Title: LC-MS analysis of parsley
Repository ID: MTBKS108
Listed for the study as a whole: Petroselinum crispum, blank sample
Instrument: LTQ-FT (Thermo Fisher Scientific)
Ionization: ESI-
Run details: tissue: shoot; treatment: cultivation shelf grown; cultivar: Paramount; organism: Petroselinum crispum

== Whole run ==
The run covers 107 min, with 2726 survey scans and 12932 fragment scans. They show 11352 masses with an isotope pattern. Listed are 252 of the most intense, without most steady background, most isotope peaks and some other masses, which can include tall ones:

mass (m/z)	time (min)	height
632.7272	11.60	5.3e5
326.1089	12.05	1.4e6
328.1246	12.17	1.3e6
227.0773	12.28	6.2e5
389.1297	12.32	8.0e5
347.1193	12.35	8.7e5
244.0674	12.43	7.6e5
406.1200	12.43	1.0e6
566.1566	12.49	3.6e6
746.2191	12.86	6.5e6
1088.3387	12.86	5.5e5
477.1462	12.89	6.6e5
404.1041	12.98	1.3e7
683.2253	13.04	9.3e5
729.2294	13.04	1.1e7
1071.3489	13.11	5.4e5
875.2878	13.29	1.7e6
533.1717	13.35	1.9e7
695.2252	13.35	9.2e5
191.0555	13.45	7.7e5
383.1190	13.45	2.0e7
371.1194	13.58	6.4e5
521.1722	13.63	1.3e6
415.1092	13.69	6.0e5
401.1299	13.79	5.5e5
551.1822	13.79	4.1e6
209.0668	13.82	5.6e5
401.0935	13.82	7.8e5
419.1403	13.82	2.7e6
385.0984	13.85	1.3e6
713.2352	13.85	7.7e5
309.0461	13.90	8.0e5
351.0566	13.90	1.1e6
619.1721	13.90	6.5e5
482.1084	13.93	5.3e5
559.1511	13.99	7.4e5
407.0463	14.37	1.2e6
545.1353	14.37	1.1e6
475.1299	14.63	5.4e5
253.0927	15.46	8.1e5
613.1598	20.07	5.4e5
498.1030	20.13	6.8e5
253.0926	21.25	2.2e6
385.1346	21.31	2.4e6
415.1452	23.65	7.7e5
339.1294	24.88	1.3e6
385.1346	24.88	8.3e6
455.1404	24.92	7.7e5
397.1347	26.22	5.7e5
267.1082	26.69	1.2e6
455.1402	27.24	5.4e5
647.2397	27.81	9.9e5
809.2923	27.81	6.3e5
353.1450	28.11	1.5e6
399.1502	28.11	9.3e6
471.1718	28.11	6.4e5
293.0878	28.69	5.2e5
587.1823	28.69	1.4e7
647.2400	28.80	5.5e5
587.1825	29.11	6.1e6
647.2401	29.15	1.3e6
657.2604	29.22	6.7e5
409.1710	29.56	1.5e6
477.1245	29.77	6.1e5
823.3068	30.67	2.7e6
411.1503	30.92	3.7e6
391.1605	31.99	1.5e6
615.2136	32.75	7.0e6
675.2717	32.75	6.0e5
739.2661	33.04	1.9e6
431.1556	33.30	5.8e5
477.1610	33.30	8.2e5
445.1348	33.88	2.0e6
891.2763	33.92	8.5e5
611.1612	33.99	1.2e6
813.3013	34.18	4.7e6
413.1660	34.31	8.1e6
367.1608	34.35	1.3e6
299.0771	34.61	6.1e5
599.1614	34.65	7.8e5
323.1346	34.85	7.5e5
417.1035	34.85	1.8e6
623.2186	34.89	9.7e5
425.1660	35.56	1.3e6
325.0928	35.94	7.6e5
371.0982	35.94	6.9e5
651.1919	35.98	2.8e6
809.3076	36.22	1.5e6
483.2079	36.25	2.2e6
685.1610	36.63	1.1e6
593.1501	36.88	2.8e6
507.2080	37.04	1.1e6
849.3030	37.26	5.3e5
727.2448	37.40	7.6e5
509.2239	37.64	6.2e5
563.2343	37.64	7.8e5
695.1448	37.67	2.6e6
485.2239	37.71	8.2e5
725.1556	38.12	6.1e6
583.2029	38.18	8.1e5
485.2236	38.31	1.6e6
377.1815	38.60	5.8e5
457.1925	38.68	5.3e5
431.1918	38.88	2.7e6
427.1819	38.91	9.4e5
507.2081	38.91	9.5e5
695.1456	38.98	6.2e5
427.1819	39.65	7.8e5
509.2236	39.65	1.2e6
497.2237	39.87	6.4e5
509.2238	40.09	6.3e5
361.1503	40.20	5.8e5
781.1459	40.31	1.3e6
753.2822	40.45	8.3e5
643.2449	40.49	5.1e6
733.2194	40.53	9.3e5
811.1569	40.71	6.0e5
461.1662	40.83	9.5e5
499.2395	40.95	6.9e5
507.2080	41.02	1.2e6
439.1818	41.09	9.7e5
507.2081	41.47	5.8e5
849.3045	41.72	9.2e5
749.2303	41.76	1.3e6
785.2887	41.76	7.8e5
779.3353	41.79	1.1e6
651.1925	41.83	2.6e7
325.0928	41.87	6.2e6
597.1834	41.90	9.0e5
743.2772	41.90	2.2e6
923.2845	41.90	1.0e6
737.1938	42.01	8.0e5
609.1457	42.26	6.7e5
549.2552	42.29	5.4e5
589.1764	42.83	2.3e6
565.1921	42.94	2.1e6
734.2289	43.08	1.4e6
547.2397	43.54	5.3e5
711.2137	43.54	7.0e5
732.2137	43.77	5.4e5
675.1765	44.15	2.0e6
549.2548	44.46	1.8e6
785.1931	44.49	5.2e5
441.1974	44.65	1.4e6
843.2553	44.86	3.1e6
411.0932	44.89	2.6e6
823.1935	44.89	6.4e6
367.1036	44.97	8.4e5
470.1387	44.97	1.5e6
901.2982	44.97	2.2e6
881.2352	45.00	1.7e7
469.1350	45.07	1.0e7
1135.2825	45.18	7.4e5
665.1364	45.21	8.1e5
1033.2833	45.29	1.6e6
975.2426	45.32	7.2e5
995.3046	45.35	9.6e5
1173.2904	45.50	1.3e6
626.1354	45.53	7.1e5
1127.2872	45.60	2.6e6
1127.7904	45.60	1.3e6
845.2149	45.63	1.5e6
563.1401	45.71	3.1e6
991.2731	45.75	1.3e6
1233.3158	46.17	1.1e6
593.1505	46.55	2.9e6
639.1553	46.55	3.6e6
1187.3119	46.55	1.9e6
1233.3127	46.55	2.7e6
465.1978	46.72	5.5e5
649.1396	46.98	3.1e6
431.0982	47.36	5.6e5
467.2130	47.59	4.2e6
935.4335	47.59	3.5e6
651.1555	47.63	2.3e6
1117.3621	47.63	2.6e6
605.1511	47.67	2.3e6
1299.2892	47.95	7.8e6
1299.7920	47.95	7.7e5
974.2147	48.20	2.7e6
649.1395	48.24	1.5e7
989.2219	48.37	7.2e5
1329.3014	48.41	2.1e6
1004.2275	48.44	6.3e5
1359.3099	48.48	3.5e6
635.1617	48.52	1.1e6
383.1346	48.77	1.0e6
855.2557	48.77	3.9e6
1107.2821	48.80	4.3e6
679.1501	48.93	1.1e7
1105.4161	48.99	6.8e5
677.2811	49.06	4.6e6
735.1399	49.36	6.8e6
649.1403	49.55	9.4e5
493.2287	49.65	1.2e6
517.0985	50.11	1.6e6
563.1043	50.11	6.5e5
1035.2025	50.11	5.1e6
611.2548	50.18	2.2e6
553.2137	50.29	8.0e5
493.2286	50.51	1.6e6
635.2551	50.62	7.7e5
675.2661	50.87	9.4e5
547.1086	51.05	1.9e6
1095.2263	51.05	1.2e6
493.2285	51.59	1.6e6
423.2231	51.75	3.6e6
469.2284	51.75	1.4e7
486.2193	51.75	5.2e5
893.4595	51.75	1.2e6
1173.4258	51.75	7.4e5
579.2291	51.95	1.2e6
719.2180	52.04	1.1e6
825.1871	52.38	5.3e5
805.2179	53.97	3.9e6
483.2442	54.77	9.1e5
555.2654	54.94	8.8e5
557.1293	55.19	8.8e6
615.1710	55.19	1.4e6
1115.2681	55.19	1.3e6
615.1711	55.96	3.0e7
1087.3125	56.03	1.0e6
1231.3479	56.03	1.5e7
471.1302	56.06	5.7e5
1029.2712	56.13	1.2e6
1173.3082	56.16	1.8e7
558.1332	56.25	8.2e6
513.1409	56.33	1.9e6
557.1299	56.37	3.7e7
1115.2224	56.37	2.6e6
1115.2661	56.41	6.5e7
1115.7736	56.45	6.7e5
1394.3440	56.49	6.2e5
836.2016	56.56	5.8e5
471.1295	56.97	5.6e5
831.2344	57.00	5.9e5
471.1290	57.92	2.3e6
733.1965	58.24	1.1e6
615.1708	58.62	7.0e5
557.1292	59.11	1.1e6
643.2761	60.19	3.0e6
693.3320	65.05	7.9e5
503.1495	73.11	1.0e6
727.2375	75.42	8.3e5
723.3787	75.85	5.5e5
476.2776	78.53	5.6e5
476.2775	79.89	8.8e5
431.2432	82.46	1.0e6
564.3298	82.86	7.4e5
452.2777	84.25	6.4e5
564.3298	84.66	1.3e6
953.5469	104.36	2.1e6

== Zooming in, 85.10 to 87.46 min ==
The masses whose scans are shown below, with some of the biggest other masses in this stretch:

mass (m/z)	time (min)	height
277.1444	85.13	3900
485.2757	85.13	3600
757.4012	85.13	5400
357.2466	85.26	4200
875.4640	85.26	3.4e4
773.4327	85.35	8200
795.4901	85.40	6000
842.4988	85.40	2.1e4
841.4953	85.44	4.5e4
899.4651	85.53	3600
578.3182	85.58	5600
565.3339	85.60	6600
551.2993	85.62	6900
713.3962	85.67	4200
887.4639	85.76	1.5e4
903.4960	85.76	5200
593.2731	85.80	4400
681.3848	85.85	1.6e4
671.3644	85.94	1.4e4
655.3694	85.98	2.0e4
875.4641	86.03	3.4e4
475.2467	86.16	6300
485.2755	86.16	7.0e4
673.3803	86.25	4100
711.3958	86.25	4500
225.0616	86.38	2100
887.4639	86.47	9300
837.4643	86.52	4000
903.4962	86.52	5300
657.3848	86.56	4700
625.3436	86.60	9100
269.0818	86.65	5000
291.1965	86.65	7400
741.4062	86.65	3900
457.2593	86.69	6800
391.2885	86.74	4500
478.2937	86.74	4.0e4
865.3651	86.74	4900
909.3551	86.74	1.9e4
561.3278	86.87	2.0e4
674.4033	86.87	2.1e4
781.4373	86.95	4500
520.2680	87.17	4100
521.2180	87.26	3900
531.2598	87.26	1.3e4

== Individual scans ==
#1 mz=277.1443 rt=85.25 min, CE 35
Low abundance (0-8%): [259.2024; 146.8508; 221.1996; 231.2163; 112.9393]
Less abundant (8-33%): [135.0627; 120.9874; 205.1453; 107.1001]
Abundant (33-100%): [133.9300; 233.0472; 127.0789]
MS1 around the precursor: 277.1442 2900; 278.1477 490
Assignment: Ion formula probably C16H21O4-. Some main peaks are unassigned, so the spectrum may be mixed.

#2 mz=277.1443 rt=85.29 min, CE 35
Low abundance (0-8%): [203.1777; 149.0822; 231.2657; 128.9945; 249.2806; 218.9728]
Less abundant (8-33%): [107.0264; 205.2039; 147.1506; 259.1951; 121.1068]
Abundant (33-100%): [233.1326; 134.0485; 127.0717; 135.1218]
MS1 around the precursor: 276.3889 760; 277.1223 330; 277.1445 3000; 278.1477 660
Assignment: Ion formula probably C16H21O4-. Some main peaks are unassigned, so the spectrum may be mixed.

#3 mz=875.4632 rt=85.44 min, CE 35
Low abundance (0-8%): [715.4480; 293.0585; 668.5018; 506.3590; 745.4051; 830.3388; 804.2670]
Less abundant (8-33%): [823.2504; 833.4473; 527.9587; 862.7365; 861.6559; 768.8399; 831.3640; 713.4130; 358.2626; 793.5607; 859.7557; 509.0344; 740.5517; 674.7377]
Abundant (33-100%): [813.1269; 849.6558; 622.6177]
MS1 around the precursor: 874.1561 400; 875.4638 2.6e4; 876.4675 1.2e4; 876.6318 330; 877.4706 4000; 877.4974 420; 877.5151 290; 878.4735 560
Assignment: Losses from the precursor: C6H10O5 to 713.4130. Ion formula probably C43H71O18-. Some main peaks are unassigned, so the spectrum may be mixed.

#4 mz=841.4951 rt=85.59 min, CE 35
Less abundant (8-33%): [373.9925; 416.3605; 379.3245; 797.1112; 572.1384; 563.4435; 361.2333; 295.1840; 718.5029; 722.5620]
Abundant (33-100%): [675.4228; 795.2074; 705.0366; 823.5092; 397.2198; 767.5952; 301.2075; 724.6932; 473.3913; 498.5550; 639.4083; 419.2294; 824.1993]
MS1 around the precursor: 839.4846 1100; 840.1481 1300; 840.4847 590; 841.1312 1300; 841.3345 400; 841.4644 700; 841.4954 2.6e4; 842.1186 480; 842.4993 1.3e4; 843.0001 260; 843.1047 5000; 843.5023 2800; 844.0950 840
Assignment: Ion formula probably C44H73O15-. This ion alone may not settle the call. Some main peaks are unassigned, so the spectrum may be mixed.

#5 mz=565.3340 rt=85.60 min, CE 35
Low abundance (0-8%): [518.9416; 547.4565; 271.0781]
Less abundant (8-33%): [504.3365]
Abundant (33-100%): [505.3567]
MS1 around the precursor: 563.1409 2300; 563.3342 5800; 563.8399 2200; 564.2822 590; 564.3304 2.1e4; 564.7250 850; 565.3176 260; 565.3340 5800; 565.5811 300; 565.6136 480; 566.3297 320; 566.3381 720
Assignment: Ion formula probably C27H51NO9P-. The selected precursor is its M+1 isotope peak.

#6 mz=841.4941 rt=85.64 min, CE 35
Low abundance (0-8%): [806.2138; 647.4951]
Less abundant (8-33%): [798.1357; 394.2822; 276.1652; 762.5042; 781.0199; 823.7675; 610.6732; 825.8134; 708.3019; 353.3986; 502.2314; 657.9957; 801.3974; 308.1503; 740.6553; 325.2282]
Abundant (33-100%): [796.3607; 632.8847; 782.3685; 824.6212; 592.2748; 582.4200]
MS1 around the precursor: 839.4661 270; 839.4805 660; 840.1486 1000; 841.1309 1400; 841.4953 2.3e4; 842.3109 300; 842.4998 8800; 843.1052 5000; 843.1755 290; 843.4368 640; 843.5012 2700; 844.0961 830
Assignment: Ion formula probably C44H73O15-. This ion alone may not settle the call. Some main peaks are unassigned, so the spectrum may be mixed.

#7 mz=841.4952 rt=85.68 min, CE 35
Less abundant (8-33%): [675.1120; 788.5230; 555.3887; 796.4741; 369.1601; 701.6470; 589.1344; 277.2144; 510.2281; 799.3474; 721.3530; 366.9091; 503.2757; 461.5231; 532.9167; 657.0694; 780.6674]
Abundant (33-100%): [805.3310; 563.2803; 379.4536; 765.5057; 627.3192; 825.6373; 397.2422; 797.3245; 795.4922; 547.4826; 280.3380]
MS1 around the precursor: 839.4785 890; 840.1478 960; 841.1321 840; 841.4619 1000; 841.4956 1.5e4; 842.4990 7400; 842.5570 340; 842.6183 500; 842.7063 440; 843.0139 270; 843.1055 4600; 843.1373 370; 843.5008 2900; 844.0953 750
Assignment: Losses from the precursor: CH2O2 to 795.4922. Ion formula probably C44H73O15-. This ion alone may not settle the call. Some main peaks are unassigned, so the spectrum may be mixed.

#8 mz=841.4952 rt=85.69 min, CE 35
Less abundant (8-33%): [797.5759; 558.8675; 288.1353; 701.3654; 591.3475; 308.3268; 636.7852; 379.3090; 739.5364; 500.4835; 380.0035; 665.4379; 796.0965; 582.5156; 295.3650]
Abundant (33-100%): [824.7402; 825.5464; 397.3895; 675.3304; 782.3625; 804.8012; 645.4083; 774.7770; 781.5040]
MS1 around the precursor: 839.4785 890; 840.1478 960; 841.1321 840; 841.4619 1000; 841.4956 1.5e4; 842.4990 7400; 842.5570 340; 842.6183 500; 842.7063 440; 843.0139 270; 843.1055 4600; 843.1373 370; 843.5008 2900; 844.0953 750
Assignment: Ion formula probably C44H73O15-. This ion alone may not settle the call. Some main peaks are unassigned, so the spectrum may be mixed.

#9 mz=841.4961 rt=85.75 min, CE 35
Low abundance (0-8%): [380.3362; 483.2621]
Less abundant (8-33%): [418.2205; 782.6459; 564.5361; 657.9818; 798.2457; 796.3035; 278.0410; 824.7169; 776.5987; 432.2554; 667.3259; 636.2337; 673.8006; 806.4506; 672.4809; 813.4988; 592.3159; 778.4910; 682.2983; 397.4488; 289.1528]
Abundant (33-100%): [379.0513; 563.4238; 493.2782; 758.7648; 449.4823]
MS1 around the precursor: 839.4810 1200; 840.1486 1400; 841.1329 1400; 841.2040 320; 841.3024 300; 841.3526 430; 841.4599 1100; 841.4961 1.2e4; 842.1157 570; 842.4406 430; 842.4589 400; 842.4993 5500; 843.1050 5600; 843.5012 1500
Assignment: Ion formula probably C44H73O15-. This ion alone may not settle the call.

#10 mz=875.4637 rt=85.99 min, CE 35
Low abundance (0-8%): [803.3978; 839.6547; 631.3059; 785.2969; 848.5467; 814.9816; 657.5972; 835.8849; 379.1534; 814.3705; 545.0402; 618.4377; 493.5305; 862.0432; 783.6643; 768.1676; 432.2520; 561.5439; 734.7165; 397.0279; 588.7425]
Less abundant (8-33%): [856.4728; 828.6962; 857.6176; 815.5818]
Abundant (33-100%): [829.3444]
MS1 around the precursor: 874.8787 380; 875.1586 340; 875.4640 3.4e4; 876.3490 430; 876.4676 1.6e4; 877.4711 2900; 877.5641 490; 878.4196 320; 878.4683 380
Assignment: Ion formula probably C43H71O18-. Some main peaks are unassigned, so the spectrum may be mixed.

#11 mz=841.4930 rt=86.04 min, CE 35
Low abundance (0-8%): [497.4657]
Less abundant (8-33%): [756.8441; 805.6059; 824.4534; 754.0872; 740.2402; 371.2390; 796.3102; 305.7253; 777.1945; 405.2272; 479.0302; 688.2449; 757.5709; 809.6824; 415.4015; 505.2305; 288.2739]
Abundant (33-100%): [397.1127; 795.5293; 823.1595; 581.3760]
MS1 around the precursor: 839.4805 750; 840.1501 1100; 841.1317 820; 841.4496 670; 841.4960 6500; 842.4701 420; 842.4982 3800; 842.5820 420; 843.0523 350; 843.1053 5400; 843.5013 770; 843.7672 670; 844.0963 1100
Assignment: Ion formula probably C44H73O15-. This scan alone may not settle the call. Some main peaks are unassigned, so the spectrum may be mixed.

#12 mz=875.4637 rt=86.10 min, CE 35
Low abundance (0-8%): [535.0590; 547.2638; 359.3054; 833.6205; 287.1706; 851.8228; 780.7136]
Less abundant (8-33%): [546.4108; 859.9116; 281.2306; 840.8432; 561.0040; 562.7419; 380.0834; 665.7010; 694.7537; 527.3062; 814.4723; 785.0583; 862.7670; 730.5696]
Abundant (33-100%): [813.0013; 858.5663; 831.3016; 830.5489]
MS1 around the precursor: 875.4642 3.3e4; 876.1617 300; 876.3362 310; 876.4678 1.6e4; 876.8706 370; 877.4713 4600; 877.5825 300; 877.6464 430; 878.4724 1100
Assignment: Ion formula probably C43H71O18-. Some main peaks are unassigned, so the spectrum may be mixed.

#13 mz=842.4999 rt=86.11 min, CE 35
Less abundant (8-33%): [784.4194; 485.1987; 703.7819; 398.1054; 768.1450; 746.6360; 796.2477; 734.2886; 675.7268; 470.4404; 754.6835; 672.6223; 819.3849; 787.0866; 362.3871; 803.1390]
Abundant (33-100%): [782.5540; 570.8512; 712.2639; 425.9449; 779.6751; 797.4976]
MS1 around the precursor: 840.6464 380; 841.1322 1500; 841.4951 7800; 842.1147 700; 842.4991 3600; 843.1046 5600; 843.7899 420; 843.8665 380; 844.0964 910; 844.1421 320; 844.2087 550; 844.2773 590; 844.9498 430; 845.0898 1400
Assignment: Ion formula probably C44H73O15-. The selected precursor is its M+1 isotope peak. The spectrum may be mixed.

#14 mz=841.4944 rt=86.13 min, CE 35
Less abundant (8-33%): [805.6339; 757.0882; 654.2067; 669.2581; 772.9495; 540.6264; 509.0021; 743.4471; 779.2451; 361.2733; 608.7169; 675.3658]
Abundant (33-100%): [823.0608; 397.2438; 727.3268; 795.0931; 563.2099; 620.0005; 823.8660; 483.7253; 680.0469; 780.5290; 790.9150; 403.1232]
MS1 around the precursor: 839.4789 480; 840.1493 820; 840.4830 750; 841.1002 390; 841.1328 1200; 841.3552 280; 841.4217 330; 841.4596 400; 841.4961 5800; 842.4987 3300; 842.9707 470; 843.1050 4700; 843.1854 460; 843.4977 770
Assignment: Ion formula probably C44H73O15-. This scan alone may not settle the call. Some main peaks are unassigned, so the spectrum may be mixed.

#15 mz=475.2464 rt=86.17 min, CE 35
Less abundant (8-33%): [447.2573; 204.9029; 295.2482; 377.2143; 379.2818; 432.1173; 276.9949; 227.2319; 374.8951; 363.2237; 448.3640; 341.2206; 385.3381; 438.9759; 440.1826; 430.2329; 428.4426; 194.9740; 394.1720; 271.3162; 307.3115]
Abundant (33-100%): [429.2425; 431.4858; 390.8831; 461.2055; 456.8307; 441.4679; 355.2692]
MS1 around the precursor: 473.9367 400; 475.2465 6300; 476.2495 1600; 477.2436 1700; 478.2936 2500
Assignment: Losses from the precursor: CH2O2 to 429.2425. Ion formula probably C23H40O8P-. Some main peaks are unassigned, so the spectrum may be mixed.

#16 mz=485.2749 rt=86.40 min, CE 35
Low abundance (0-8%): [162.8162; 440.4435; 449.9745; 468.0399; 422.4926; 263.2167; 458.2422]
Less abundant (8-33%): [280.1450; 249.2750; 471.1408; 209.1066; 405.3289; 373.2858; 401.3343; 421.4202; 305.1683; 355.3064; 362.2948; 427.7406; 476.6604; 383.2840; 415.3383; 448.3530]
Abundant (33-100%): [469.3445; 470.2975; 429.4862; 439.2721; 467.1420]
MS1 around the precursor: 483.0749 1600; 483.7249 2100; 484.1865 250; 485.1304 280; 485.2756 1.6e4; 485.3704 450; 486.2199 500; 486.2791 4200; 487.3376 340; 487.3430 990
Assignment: Ion formula probably C25H41O9-. Some main peaks are unassigned, so the spectrum may be mixed.

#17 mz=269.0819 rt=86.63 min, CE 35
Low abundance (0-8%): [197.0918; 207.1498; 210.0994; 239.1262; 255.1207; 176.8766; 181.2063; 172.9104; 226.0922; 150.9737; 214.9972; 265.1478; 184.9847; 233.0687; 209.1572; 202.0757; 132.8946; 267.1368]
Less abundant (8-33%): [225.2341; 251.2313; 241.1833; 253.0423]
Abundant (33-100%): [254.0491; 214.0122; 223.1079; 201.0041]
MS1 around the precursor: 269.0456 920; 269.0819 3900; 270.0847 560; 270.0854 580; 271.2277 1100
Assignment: Ion formula probably C16H13O4-. This scan alone may not settle the call. Some main peaks are unassigned, so the spectrum may be mixed.

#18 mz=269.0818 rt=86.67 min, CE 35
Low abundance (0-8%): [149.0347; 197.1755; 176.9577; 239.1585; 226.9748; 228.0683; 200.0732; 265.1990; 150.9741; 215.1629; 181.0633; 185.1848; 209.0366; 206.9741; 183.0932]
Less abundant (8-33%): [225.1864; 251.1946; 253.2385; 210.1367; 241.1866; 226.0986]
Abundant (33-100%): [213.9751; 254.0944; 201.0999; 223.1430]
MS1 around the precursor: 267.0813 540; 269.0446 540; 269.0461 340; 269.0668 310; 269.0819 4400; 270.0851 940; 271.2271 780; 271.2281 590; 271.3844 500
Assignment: Ion formula probably C16H13O4-. Some main peaks are unassigned, so the spectrum may be mixed.

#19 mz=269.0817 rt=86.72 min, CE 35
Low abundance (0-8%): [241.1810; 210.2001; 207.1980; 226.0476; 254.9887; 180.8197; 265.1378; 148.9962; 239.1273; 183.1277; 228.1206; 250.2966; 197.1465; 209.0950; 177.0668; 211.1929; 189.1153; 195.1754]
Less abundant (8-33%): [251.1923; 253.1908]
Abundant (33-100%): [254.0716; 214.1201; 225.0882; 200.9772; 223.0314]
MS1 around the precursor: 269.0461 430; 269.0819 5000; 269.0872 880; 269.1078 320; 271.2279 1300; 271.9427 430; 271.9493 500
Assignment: Ion formula probably C16H13O4-. This scan alone may not settle the call. Some main peaks are unassigned, so the spectrum may be mixed.

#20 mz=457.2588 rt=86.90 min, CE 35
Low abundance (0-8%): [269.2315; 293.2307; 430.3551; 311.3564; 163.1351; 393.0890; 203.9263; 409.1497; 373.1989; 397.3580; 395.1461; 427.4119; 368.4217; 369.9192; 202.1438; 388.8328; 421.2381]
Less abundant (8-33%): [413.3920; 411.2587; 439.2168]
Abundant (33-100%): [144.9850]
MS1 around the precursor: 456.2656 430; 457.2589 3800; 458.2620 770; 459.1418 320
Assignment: Ranked ion formulas (unconfirmed): C20H42O9P-, score 0.16.

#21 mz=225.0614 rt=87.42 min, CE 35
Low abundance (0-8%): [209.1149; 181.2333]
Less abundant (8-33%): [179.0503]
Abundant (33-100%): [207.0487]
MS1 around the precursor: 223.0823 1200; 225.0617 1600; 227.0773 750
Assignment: Ion formula probably C7H13O8-.

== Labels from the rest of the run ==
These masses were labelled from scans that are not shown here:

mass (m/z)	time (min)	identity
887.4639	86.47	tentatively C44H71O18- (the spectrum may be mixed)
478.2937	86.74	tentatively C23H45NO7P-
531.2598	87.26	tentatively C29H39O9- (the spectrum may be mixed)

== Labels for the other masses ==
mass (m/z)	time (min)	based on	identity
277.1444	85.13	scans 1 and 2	tentatively C16H21O4- (the spectrum may be mixed)
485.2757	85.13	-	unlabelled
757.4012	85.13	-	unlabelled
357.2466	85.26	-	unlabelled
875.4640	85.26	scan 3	tentatively C43H71O18- (the spectrum may be mixed)
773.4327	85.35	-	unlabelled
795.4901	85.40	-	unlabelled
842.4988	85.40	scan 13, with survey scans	probably an isotope peak of 841.4953
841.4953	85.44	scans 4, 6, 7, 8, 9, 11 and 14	tentatively C44H73O15- (the spectrum may be mixed)
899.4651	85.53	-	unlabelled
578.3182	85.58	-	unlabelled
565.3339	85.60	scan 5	perhaps an isotope peak of C27H51NO9P-
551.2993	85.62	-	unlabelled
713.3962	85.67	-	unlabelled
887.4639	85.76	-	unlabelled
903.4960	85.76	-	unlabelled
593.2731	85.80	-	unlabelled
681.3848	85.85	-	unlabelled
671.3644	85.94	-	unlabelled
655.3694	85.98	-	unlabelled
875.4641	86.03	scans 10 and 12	tentatively C43H71O18- (the spectrum may be mixed)
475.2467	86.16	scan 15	tentatively C23H40O8P- (the spectrum may be mixed)
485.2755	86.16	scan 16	tentatively C25H41O9- (the spectrum may be mixed)
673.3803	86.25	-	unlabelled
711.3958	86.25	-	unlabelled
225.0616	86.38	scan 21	tentatively C7H13O8-
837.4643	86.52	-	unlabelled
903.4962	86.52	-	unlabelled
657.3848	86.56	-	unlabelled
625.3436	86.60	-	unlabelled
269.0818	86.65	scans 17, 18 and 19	tentatively C16H13O4- (the spectrum may be mixed)
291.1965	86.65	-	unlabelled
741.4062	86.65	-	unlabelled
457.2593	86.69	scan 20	unlabelled
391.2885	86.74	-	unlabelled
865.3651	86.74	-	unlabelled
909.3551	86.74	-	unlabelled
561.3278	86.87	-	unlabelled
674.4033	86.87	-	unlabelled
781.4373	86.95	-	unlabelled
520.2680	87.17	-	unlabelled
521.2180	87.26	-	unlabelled